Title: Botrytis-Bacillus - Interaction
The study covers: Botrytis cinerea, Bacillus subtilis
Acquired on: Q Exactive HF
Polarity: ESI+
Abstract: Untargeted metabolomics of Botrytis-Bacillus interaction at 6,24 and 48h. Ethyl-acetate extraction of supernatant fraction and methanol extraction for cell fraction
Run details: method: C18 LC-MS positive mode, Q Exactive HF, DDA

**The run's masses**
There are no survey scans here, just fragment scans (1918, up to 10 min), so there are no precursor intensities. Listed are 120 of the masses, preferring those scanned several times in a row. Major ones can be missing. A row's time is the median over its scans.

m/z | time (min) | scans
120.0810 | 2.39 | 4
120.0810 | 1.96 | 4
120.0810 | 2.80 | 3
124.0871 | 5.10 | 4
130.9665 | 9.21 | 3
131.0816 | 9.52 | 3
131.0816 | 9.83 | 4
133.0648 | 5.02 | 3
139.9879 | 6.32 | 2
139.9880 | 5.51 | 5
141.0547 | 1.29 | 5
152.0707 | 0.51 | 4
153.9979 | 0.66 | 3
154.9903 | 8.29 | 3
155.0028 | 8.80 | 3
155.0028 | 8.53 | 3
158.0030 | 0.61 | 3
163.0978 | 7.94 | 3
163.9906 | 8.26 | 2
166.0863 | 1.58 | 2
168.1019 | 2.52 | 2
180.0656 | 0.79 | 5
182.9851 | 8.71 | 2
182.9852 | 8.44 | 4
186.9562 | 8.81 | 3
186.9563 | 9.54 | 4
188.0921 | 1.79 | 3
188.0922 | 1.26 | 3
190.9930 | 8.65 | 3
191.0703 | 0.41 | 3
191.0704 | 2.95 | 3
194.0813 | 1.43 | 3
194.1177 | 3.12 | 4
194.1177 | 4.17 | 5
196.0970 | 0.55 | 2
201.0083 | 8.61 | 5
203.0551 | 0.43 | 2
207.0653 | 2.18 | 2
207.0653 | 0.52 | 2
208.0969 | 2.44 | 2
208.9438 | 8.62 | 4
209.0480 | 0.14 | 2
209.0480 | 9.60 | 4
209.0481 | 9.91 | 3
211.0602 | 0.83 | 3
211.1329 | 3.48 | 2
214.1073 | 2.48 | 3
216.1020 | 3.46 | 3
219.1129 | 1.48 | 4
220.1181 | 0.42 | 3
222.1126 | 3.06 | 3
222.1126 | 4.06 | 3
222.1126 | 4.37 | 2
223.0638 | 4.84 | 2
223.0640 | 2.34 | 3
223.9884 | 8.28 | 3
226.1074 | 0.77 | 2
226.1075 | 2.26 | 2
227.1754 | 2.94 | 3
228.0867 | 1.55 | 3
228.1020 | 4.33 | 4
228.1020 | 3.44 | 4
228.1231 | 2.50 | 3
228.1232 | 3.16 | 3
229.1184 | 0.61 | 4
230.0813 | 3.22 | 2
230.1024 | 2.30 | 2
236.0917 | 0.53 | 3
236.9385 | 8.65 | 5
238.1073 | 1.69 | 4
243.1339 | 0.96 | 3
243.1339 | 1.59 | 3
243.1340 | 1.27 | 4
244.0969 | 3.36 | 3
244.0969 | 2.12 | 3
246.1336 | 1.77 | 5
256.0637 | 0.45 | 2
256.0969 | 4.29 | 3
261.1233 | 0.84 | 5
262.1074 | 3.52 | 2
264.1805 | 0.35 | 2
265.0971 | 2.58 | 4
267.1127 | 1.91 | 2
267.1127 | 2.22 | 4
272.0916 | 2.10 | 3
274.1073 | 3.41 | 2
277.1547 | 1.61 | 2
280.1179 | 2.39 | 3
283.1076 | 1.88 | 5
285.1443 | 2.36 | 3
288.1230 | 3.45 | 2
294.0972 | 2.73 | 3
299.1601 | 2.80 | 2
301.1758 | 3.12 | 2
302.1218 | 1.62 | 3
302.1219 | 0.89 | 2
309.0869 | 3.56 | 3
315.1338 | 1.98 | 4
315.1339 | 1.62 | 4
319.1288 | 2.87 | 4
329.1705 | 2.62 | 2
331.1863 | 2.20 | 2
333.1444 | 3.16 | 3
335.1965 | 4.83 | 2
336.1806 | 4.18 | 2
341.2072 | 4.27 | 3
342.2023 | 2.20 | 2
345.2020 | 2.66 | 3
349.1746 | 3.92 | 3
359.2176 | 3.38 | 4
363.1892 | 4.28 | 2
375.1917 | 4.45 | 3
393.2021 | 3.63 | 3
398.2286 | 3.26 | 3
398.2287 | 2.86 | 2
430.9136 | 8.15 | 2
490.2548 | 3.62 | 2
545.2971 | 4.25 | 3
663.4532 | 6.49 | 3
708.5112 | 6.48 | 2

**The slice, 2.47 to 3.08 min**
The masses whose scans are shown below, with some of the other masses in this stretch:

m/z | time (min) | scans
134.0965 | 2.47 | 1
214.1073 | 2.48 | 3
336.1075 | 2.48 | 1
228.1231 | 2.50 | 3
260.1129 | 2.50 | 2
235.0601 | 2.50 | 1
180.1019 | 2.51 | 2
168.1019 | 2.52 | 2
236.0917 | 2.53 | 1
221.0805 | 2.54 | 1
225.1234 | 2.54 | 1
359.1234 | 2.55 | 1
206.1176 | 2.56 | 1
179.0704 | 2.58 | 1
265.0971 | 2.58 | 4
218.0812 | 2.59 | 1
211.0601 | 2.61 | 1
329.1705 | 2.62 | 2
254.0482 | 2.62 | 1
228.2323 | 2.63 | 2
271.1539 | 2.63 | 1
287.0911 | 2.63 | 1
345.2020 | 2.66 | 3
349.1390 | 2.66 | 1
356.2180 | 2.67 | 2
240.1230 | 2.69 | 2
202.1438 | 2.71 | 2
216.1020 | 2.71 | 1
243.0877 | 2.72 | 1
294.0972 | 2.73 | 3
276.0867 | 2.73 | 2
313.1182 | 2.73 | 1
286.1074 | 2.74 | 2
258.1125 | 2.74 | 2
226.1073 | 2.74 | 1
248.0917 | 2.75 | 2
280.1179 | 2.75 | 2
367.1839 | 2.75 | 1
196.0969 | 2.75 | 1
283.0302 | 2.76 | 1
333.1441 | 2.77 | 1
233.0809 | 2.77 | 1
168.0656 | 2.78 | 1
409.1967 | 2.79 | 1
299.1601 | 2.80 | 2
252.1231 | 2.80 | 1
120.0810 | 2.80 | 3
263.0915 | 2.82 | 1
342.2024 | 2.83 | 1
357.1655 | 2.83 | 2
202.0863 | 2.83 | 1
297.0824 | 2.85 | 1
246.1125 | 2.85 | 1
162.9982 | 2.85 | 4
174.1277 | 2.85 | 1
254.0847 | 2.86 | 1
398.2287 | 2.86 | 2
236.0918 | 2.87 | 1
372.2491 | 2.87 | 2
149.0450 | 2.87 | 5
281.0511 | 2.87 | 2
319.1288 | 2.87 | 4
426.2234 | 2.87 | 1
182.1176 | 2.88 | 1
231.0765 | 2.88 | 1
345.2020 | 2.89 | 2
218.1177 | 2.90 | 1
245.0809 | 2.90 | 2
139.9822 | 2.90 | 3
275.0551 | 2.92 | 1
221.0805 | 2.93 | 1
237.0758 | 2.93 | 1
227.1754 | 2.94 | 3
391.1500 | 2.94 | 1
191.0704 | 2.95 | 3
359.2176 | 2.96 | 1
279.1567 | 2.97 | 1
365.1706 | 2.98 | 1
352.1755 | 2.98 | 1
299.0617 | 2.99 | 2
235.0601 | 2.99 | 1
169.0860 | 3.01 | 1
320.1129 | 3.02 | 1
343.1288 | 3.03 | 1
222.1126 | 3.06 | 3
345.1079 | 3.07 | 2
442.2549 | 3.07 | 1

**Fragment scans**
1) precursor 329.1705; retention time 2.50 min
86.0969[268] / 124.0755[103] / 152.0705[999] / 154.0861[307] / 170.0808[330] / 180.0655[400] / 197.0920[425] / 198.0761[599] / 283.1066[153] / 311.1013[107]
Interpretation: Ion C15H25N2O6+, likely [M+H]+ of C15H24N2O6; structure open. (p = 0.89). Class: Carboxylic acids and derivatives.
Fragment ions:
  198.0761 C9H12NO4+ (C6H13NO2 lost)
  197.0920 C9H13N2O3+ (C6H12O3 lost)
  180.0655 C9H10NO3+ (C6H15NO3 lost)
  170.0808 C8H12NO3+ (C7H13NO3 lost)
  154.0861 C8H12NO2+ (C7H13NO4 lost)
  152.0705 C8H10NO2+ (C7H15NO4 lost)
  124.0755 C7H10NO+
  86.0969 C5H12N+

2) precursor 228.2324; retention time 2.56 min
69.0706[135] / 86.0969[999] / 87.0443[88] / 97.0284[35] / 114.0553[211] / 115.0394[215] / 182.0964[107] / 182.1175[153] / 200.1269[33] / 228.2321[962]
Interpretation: Ion C14H30NO+, likely [M+H]+ of C14H29NO; structure open. (p = 0.74).
Fragment ions:
  228.2321 precursor
  86.0969 C5H12N+ (C9H18O lost)
  69.0706 C5H9+ (C9H21NO lost)

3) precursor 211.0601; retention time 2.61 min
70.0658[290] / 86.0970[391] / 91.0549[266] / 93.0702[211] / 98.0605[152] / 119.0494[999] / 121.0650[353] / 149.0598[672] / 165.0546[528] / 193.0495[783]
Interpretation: Losses from the precursor: H2O to 193.0495, CH2O2 to 165.0546. Low-mass fragments fit 121.0650 C8H9O+, 93.0702 C7H9+, 91.0549 C7H7+. Often a marker: 91.0549 (benzyl or tropylium); isomers are possible.

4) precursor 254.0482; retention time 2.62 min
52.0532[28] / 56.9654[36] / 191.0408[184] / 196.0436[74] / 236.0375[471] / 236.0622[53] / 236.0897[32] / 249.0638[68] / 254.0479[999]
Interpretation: Best ion formula, uncertain: C11H12NO4S+. (p = 0.53).
Fragment ions:
  254.0479 precursor
  236.0375 C11H10NO3S+ (H2O lost)
  196.0436 C9H10NO2S+ (C2H2O2 lost)
  191.0408 C10H9NOS+•

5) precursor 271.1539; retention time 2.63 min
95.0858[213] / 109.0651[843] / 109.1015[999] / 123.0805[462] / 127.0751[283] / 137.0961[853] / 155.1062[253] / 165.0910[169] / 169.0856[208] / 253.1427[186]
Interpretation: The ion is C14H23O5+. (p = 0.99).
Fragment ions:
  169.0856 C9H13O3+ (C5H10O2 lost)
  165.0910 C10H13O2+ (C4H10O3 lost)
  155.1062 C9H15O2+ (C5H8O3 lost)
  137.0961 C9H13O+ (C5H10O4 lost)
  127.0751 C7H11O2+ (C7H12O3 lost)
  123.0805 C8H11O+ (C6H12O4 lost)
  109.1015 C8H13+ (C6H10O5 lost)
  109.0651 C7H9O+ (C7H14O4 lost)
  95.0858 C7H11+ (C7H12O5 lost)

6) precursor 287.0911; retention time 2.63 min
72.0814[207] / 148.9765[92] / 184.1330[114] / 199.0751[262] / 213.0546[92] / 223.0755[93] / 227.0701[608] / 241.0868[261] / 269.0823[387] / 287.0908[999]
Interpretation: Losses from the precursor: CH2O2 to 241.0868, C2H4O2 to 227.0701, CH2O2 + H2O to 223.0755.

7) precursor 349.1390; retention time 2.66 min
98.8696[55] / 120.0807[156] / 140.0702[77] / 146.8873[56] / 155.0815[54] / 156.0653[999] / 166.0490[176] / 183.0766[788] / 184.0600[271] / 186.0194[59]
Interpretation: Low-mass fragments fit 155.0815 C7H11N2O2+, 120.0807 C8H10N+. Often a marker: 120.0807 (phenylalanine immonium); isomers are possible.

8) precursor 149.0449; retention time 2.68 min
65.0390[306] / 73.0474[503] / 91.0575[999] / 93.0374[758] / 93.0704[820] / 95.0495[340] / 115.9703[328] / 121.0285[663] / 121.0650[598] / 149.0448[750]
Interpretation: Low-mass fragments fit 95.0495 C6H7O+.

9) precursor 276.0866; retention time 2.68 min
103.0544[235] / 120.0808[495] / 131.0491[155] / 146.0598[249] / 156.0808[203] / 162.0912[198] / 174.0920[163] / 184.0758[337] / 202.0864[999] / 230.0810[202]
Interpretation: C14H14NO5+ fits the precursor's mass; [M+H]+ of C14H13NO5. Structure not assigned.
Fragment ions:
  230.0810 C13H12NO3+ (CH2O2 lost)
  202.0864 C12H12NO2+ (C2H2O3 lost)
  184.0758 C12H10NO+ (C2H4O4 lost)
  174.0920 C11H12NO+ (C3H2O4 lost)
  162.0912 C10H12NO+ (C4H2O4 lost)
  156.0808 C11H10N+ (C3H4O5 lost)
  146.0598 C9H8NO+ (C5H6O4 lost)
  131.0491 C9H7O+ (C5H7NO4 lost)
  120.0808 C8H10N+ (C6H4O5 lost)
  103.0544 C8H7+ (C6H7NO5 lost)

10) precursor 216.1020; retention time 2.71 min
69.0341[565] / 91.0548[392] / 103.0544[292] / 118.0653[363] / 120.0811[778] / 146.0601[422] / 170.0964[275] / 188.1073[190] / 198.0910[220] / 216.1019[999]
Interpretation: Ion C13H14NO2+, likely [M+H]+ of C13H13NO2; structure open. (p = 0.73).
Fragment ions:
  216.1019 precursor
  198.0910 C13H12NO+ (H2O lost)
  188.1073 C12H14NO+ (CO lost)
  170.0964 C12H12N+ (CH2O2 lost)
  146.0601 C9H8NO+ (C4H6O lost)
  120.0811 C8H10N+ (C5H4O2 lost)
  118.0653 C8H8N+ (C5H6O2 lost)
  103.0544 C8H7+ (C5H7NO2 lost)
  91.0548 C7H7+ (C6H7NO2 lost)
  69.0341 C4H5O+ (C9H9NO lost)

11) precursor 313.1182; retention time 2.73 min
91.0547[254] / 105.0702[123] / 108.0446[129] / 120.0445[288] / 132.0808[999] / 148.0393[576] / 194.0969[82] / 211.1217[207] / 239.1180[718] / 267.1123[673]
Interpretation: Ion C17H17N2O4+, likely [M+H]+ of C17H16N2O4; structure open. (p = 0.87).
Fragment ions:
  267.1123 C16H15N2O2+ (CH2O2 lost)
  239.1180 C15H15N2O+ (C2H2O3 lost)
  194.0969 C14H12N+ (C3H5NO4 lost)
  148.0393 C8H6NO2+ (C9H11NO2 lost)
  132.0808 C9H10N+ (C8H7NO4 lost)
  120.0445 C7H6NO+ (C10H11NO3 lost)
  108.0446 C6H6NO+
  105.0702 C8H9+
  91.0547 C7H7+

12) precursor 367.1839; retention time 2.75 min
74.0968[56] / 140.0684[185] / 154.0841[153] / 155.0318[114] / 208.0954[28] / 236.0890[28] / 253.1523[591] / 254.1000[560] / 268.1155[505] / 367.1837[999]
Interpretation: Ion C16H28N2NaO6+, likely [M+Na]+ of C16H28N2O6; structure open. (p = 0.99). Class: Carboxylic acids and derivatives.
Fragment ions:
  367.1837 precursor
  268.1155 C11H19NNaO5+ (C5H9NO lost)
  254.1000 C10H17NNaO5+ (C6H11NO lost)
  253.1523 C11H22N2NaO3+ (C5H6O3 lost)
  236.0890 C10H15NNaO4+ (C6H13NO2 lost)
  208.0954 C9H15NNaO3+ (C7H13NO3 lost)
  155.0318 C5H8NaO4+
  154.0841 C6H13NNaO2+
  140.0684 C5H11NNaO2+
  74.0968 C4H12N+
Chance of each structure for C16H28N2O6 [M+Na]+:
  CC(C)CC(NC(=O)CCCC(=O)O)C(=O)NC(C(=O)O)C(C)C (in silico): 0.07
  CC(C)CC(NC(=O)C(NC(=O)CCCC(=O)O)C(C)C)C(=O)O (in silico): 0.03
  not listed: 0.90

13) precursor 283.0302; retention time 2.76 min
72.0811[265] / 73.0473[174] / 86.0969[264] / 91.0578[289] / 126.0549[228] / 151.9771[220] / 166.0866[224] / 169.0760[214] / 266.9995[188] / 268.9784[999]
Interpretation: Low-mass fragments fit 72.0811 C4H10N+.

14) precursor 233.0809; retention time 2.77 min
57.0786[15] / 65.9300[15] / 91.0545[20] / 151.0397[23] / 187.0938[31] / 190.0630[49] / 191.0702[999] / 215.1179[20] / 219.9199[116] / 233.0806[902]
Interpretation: Ion C13H13O4+, likely [M+H]+ of C13H12O4; structure open. (p = 0.77).
Fragment ions:
  233.0806 precursor
  191.0702 C11H11O3+ (C2H2O lost)
Chance of each structure for C13H12O4 [M+H]+:
  Cassiachromone, CC(=O)Cc1cc(O)cc2oc(C)cc(=O)c12: 0.05
  Aloesone, CC(=O)Cc1cc(=O)c2c(C)cc(O)cc2o1: 0.05
  not listed: 0.90

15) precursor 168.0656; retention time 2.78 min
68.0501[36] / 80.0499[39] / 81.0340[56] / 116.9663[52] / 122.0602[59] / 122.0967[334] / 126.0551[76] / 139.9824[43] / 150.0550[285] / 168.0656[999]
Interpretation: Ion C8H10NO3+, likely [M+H]+ of C8H9NO3; structure open. (p = 0.97).
Fragment ions:
  168.0656 precursor
  150.0550 C8H8NO2+ (H2O lost)
  126.0551 C6H8NO2+ (C2H2O lost)
  122.0602 C7H8NO+ (CH2O2 lost)
  81.0340 C5H5O+ (C3H5NO2 lost)
  80.0499 C5H6N+ (C3H4O3 lost)
  68.0501 C4H6N+ (C4H4O3 lost)

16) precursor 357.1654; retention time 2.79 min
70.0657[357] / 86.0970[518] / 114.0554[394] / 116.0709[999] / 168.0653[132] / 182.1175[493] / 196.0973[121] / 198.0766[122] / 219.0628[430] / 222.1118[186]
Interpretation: Ion C16H25N2O7+, likely [M+H]+ of C16H24N2O7; structure open. (p = 0.92). Class: Carboxylic acids and derivatives.
Fragment ions:
  198.0766 C9H12NO4+ (C7H13NO3 lost)
  196.0973 C10H14NO3+ (C6H11NO4 lost)
  182.1175 C10H16NO2+ (C6H9NO5 lost)
  168.0653 C8H10NO3+ (C8H15NO4 lost)
  116.0709 C5H10NO2+
  114.0554 C5H8NO2+
  86.0970 C5H12N+
  70.0657 C4H8N+

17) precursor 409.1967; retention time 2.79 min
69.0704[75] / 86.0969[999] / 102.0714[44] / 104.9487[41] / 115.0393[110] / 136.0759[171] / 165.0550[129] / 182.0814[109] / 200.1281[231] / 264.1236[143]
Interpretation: Ion C20H29N2O7+, likely [M+H]+ of C20H28N2O7; structure open. (p = 0.94). Class: Carboxylic acids and derivatives.
Fragment ions:
  264.1236 C14H18NO4+ (C6H11NO3 lost)
  200.1281 C10H18NO3+
  182.0814 C9H12NO3+
  165.0550 C9H9O3+
  136.0759 C8H10NO+
  115.0393 C5H7O3+
  86.0969 C5H12N+
  69.0704 C5H9+

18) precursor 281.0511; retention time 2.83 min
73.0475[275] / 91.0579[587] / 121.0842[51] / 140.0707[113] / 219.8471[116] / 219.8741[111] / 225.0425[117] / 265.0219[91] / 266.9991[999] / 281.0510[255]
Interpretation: Likely siloxane background ion. (p = 0.95)

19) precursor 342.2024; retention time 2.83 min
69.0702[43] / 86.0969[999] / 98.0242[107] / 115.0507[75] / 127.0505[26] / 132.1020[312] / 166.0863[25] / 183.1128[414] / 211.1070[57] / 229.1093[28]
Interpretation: Ion C16H28N3O5+, likely [M+H]+ of C16H27N3O5; structure open. (p = 0.78).
Fragment ions:
  183.1128 C9H15N2O2+ (C7H13NO3 lost)
  132.1020 C6H14NO2+
  115.0507 C4H7N2O2+
  98.0242 C4H4NO2+
  86.0969 C5H12N+
  69.0702 C5H9+
Chance of each structure for C16H27N3O5 [M+H]+:
  CC(C)CC(NC(=O)C(NC(=O)C1CCC(=O)N1)C(C)C)C(=O)O (in silico): 0.09
  CCC(C)C(NC(=O)C(NC(=O)C1CCC(=O)N1)C(C)C)C(=O)O (in silico): 0.04
  not listed: 0.87

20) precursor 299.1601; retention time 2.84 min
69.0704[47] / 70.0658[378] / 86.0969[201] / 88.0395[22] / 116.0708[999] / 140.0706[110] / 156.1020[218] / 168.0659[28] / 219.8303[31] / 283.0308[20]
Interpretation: Ion C14H23N2O5+, likely [M+H]+ of C14H22N2O5; structure open. (p = 0.95).
Fragment ions:
  156.1020 C8H14NO2+ (C6H9NO3 lost)
  140.0706 C7H10NO2+ (C7H13NO3 lost)
  116.0708 C5H10NO2+ (C9H13NO3 lost)
  86.0969 C5H12N+
  70.0658 C4H8N+
  69.0704 C5H9+
Chance of each structure for C14H22N2O5 [M+H]+:
  CCC(C)C(NC(=O)C1CO1)C(=O)N1CCCC1C(=O)O: 0.12
  CCC(C)C(NC(=O)C(C)=O)C(=O)N1CCCC1C(=O)O (in silico): 0.08
  not listed: 0.80

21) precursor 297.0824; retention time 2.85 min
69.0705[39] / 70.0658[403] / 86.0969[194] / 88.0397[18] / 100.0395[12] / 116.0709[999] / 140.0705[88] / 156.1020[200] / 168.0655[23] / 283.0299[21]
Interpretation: Low-mass fragments fit 140.0705 C7H10NO2+, 116.0709 C5H10NO2+, 86.0969 C5H12N+. Often a marker: 86.0969 (leucine or isoleucine immonium); isomers are possible.

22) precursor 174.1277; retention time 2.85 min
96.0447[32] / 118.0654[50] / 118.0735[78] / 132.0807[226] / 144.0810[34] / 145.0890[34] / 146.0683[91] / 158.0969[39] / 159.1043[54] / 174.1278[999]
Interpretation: Ion C12H16N+, likely [M+H]+ of C12H15N; structure open. (p = 0.78).
Fragment ions:
  174.1278 precursor
  159.1043 C11H13N+•
  158.0969 C11H12N+ (CH4 lost)
  145.0890 C10H11N+•
  144.0810 C10H10N+ (C2H6 lost)
  132.0807 C9H10N+ (C3H6 lost)
  118.0654 C8H8N+ (C4H8 lost)
Chance of each structure for C12H15N [M+H]+:
  2,2,4-Trimethyl-1,2-dihydroquinoline, CC1=CC(C)(C)Nc2ccccc21: 0.23
  not listed: 0.77

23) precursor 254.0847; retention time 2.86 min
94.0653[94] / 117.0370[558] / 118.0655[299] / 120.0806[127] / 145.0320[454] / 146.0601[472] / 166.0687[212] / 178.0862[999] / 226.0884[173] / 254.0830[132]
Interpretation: Best ion formula, uncertain: C12H16NO3S+. (p = 0.68).
Fragment ions:
  254.0830 precursor
  178.0862 C10H12NO2+ (C2H4OS lost)
  166.0687 C9H12NS+ (C3H4O3 lost)
  146.0601 C9H8NO+ (C3H8O2S lost)
  145.0320 C6H9O2S+ (C6H7NO lost)
  120.0806 C8H10N+ (C4H6O3S lost)
  118.0655 C8H8N+ (C4H8O3S lost)
  117.0370 C5H9OS+ (C7H7NO2 lost)
  94.0653 C6H8N+ (C6H8O3S lost)

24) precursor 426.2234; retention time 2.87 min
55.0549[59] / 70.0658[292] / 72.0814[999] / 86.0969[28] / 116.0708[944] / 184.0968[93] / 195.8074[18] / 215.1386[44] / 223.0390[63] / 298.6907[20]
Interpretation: Best ion formula, uncertain: C20H32N3O7+. (p = 0.58).
Fragment ions:
  215.1386 C10H19N2O3+
  184.0968 C9H14NO3+
  116.0708 C5H10NO2+
  72.0814 C4H10N+
  70.0658 C4H8N+
  55.0549 C4H7+

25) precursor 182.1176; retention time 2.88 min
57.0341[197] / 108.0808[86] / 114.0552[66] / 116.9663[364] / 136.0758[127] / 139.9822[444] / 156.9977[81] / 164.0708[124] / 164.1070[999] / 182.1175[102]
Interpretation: Ion C10H16NO2+, likely [M+H]+ of C10H15NO2; structure open. (p = 0.73).
Fragment ions:
  182.1175 precursor
  164.1070 C10H14NO+ (H2O lost)
  136.0758 C8H10NO+ (C2H6O lost)
  114.0552 C5H8NO2+ (C5H8 lost)
  108.0808 C7H10N+ (C3H6O2 lost)
  57.0341 C3H5O+ (C7H11NO lost)
Chance of each structure for C10H15NO2 [M+H]+:
  Etilefrine, CCNCC(O)c1cccc(O)c1: 0.14
  not listed: 0.86

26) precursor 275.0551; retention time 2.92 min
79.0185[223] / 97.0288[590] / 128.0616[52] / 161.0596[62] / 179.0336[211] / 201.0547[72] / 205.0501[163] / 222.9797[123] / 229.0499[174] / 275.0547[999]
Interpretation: The ion is C14H11O6+. (p = 1.00).
Fragment ions:
  275.0547 precursor
  229.0499 C13H9O4+ (CH2O2 lost)
  205.0501 C11H9O4+ (C3H2O2 lost)
  201.0547 C12H9O3+ (C2H2O3 lost)
  179.0336 C9H7O4+ (C5H4O2 lost)
  161.0596 C10H9O2+ (C4H2O4 lost)
  97.0288 C5H5O2+ (C9H6O4 lost)
  79.0185 C5H3O+ (C9H8O5 lost)

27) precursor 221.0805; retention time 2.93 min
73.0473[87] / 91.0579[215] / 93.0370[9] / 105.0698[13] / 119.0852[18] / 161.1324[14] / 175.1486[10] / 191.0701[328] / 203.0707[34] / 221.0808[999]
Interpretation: Ion C12H13O4+, likely [M+H]+ of C12H12O4; structure open. (p = 0.91).
Fragment ions:
  221.0808 precursor
  203.0707 C12H11O3+ (H2O lost)
  191.0701 C11H11O3+ (CH2O lost)
  119.0852 C9H11+ (C3H2O4 lost)
  105.0698 C8H9+ (C4H4O4 lost)

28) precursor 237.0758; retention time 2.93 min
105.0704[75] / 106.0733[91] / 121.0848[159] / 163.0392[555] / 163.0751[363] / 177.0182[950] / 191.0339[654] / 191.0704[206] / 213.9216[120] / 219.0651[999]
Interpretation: [M+H]+ of C12H12O5; best candidate, uncertain: Orthosporin, CC(O)Cc1cc2cc(O)cc(O)c2c(=O)o1. (p = 0.65). Class: Isocoumarins and derivatives.
Fragment ions:
  219.0651 C12H11O4+ (H2O lost)
  191.0704 C11H11O3+ (CH2O2 lost)
  191.0339 C10H7O4+ (C2H6O lost)
  177.0182 C9H5O4+ (C3H8O lost)
  163.0751 C10H11O2+ (C2H2O3 lost)
  163.0392 C9H7O3+ (C3H6O2 lost)
  105.0704 C8H9+ (C4H4O5 lost)
Chance of each structure for C12H12O5 [M+H]+:
  Orthosporin, CC(O)Cc1cc2cc(O)cc(O)c2c(=O)o1: 0.65
  not listed: 0.35

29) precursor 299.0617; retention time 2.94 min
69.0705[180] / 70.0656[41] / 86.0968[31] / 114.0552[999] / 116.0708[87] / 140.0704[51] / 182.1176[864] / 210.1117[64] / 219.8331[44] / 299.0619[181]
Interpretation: Best ion formula, uncertain: C12H16N2O3PS+. This scan alone may not settle the call.

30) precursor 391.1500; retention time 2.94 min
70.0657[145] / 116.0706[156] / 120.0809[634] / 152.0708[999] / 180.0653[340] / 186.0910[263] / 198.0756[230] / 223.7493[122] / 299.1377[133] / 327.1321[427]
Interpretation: Ranked ion formulas (unconfirmed): C19H23N2O7+ 0.86. The first would be C19H22N2O7 as [M+H]+. Under C19H23N2O7+: fragments: 198.0756 C9H12NO4+, 186.0910 C12H12NO+, 180.0653 C9H10NO3+, 152.0708 C8H10NO2+, 120.0809 C8H10N+, 116.0706 C5H10NO2+, 70.0657 C4H8N+.

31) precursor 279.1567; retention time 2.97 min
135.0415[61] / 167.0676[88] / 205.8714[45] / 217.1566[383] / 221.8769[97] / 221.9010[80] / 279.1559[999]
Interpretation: Best ion formula, uncertain: C14H24NaO4+. (p = 0.85).
Fragment ions:
  279.1559 precursor
  217.1566 C13H22NaO+ (CH2O3 lost)
  167.0676 C7H12NaO3+ (C7H12O lost)
  135.0415 C6H8NaO2+ (C8H16O2 lost)

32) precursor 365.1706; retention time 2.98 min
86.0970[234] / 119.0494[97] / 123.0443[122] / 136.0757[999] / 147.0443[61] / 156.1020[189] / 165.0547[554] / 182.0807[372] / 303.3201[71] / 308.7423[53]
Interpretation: Ion C18H25N2O6+, likely [M+H]+ of C18H24N2O6; structure open. (p = 0.98). Class: Carboxylic acids and derivatives.
Fragment ions:
  182.0807 C9H12NO3+ (C9H13NO3 lost)
  165.0547 C9H9O3+
  156.1020 C8H14NO2+
  147.0443 C9H7O2+
  136.0757 C8H10NO+
  123.0443 C7H7O2+
  119.0494 C8H7O+
  86.0970 C5H12N+

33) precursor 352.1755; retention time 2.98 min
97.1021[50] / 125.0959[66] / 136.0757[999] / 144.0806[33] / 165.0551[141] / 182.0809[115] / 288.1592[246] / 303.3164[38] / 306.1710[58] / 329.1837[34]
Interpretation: Ion C18H26NO6+, likely [M+H]+ of C18H25NO6; structure open. (p = 1.00). Class: Carboxylic acids and derivatives.
Fragment ions:
  306.1710 C17H24NO4+ (CH2O2 lost)
  288.1592 C17H22NO3+ (CH2O2 + H2O lost)
  182.0809 C9H12NO3+ (C9H14O3 lost)
  165.0551 C9H9O3+ (C9H17NO3 lost)
  136.0757 C8H10NO+
  125.0959 C8H13O+
  97.1021 C7H13+
Chance of each structure for C18H25NO6 [M+H]+:
  O=C(O)CCCCCCCC(=O)NC(Cc1ccc(O)cc1)C(=O)O (in silico): 0.22
  not listed: 0.78

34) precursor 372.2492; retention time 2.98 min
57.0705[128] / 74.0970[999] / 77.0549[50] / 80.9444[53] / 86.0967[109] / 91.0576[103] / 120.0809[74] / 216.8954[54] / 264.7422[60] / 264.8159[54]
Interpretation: Low-mass fragments fit 120.0809 C8H10N+, 86.0967 C5H12N+, 74.0970 C4H12N+. Ranked ion formulas (unconfirmed): C18H34N3O5+ 0.16.

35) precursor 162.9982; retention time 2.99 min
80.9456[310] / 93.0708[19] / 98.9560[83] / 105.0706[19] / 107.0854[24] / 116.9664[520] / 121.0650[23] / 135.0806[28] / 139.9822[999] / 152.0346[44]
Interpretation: Likely inorganic or metal-containing ion. (p = 0.80)

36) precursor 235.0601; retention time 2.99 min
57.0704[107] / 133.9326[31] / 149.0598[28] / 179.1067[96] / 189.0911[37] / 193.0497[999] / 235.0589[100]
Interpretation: Ion C12H11O5+, likely [M+H]+ of C12H10O5; structure open. (p = 0.72).
Fragment ions:
  235.0589 precursor
  193.0497 C10H9O4+ (C2H2O lost)

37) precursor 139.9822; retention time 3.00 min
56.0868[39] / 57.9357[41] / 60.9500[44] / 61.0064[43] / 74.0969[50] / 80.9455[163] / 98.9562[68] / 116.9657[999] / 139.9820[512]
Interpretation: Likely inorganic or metal-containing ion. This scan alone may not settle the call. (p = 0.78)

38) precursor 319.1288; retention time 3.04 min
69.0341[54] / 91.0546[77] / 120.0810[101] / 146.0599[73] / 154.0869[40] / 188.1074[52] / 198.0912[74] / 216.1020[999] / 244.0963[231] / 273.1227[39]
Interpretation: Ion C16H19N2O5+, likely [M+H]+ of C16H18N2O5; structure open. (p = 0.81). Class: Carboxylic acids and derivatives.
Fragment ions:
  244.0963 C14H14NO3+ (C2H5NO2 lost)
  216.1020 C13H14NO2+ (C3H5NO3 lost)
  198.0912 C13H12NO+ (C3H7NO4 lost)
  188.1074 C12H14NO+ (C4H5NO4 lost)
  146.0599 C9H8NO+ (C7H11NO4 lost)
  120.0810 C8H10N+ (C8H9NO5 lost)
  91.0546 C7H7+
  69.0341 C4H5O+

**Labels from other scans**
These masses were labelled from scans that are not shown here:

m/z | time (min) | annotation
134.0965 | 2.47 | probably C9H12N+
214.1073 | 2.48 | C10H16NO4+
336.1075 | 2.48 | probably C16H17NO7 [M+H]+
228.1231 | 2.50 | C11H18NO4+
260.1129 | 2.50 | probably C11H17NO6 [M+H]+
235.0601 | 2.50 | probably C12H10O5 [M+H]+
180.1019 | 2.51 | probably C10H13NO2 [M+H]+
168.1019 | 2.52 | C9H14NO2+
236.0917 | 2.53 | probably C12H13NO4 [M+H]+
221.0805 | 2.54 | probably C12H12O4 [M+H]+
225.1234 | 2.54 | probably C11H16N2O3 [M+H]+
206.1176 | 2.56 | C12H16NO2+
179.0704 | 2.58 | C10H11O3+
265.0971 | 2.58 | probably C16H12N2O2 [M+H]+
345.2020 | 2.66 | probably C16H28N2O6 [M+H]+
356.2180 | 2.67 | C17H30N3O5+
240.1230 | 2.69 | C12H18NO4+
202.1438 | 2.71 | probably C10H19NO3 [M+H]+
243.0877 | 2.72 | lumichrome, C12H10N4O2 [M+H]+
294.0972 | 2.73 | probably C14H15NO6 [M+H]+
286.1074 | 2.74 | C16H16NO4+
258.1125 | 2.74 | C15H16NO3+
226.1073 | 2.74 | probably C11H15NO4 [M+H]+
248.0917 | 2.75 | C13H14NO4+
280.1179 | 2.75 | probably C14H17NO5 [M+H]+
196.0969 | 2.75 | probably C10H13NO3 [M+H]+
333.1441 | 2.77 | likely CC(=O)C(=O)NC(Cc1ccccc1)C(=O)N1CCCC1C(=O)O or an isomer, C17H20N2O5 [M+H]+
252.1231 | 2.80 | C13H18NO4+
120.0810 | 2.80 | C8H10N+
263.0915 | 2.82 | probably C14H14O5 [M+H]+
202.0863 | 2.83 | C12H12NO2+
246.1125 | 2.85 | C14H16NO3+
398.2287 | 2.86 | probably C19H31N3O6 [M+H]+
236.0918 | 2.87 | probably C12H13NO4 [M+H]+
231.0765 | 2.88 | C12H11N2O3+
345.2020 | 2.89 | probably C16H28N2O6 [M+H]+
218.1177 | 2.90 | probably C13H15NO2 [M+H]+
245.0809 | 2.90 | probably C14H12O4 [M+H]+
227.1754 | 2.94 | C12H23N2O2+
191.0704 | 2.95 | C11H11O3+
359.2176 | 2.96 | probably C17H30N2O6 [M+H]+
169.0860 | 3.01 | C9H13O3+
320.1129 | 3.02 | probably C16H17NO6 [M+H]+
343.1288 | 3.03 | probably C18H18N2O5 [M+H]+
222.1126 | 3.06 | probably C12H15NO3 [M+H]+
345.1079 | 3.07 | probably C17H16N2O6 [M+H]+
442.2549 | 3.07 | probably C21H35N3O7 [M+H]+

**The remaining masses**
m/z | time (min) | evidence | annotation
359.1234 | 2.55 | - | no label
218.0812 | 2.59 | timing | probably [M+H-H2O]+ of the molecule that gives 236.0917 (C12H13NO4)
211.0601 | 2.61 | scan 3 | no label
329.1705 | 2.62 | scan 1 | probably C15H24N2O6 [M+H]+
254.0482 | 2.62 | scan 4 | tentatively C11H12NO4S+
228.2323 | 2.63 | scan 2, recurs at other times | probably C14H29NO [M+H]+ (perhaps background, or a peak's tail)
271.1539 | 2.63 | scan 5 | C14H23O5+
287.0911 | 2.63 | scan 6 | no label
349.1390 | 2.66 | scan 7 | no label
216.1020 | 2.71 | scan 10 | probably C13H13NO2 [M+H]+
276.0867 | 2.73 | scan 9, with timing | probably [M+H-H2O]+ of the molecule that gives 294.0972 (C14H15NO6)
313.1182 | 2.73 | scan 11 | probably C17H16N2O4 [M+H]+
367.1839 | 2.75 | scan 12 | probably C16H28N2O6 [M+Na]+
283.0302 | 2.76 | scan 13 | no label
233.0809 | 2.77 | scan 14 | probably C13H12O4 [M+H]+
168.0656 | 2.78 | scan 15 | probably C8H9NO3 [M+H]+
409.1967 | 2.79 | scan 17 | probably C20H28N2O7 [M+H]+
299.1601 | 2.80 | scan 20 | probably C14H22N2O5 [M+H]+
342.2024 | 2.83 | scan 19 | probably C16H27N3O5 [M+H]+
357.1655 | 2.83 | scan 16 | probably C16H24N2O7 [M+H]+
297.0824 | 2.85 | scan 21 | no label
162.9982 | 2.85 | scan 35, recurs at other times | probably an inorganic or metal-containing ion (perhaps background, or a peak's tail)
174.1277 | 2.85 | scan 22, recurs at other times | probably C12H15N [M+H]+ (perhaps background, or a peak's tail)
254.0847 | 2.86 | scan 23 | tentatively C12H16NO3S+
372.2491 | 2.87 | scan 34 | no label
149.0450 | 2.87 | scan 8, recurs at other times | no label (perhaps background, or a peak's tail)
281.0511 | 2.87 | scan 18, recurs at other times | probably a siloxane background ion (perhaps background, or a peak's tail)
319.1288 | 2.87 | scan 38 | probably C16H18N2O5 [M+H]+
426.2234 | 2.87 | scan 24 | tentatively C20H32N3O7+
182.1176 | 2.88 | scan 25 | probably C10H15NO2 [M+H]+
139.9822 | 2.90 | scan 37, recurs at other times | probably an inorganic or metal-containing ion (perhaps background, or a peak's tail)
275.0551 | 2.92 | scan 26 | C14H11O6+
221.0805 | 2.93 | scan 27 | probably C12H12O4 [M+H]+
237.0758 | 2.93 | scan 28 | tentatively Orthosporin, C12H12O5 [M+H]+
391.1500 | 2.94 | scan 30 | no label
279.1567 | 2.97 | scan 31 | tentatively C14H24NaO4+
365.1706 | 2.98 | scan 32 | probably C18H24N2O6 [M+H]+
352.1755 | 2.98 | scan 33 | probably C18H25NO6 [M+H]+
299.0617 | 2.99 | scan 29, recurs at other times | tentatively C12H16N2O3PS+ (perhaps background, or a peak's tail)
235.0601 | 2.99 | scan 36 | probably C12H10O5 [M+H]+

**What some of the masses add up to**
- At 2.53 min, 2 masses probably come from one molecule, C12H13NO4: 236.0917 [M+H]+ and 218.0812 [M+H-H2O]+.
- At 2.73 min, 2 masses probably come from one molecule, C14H15NO6: 294.0972 [M+H]+ and 276.0867 [M+H-H2O]+.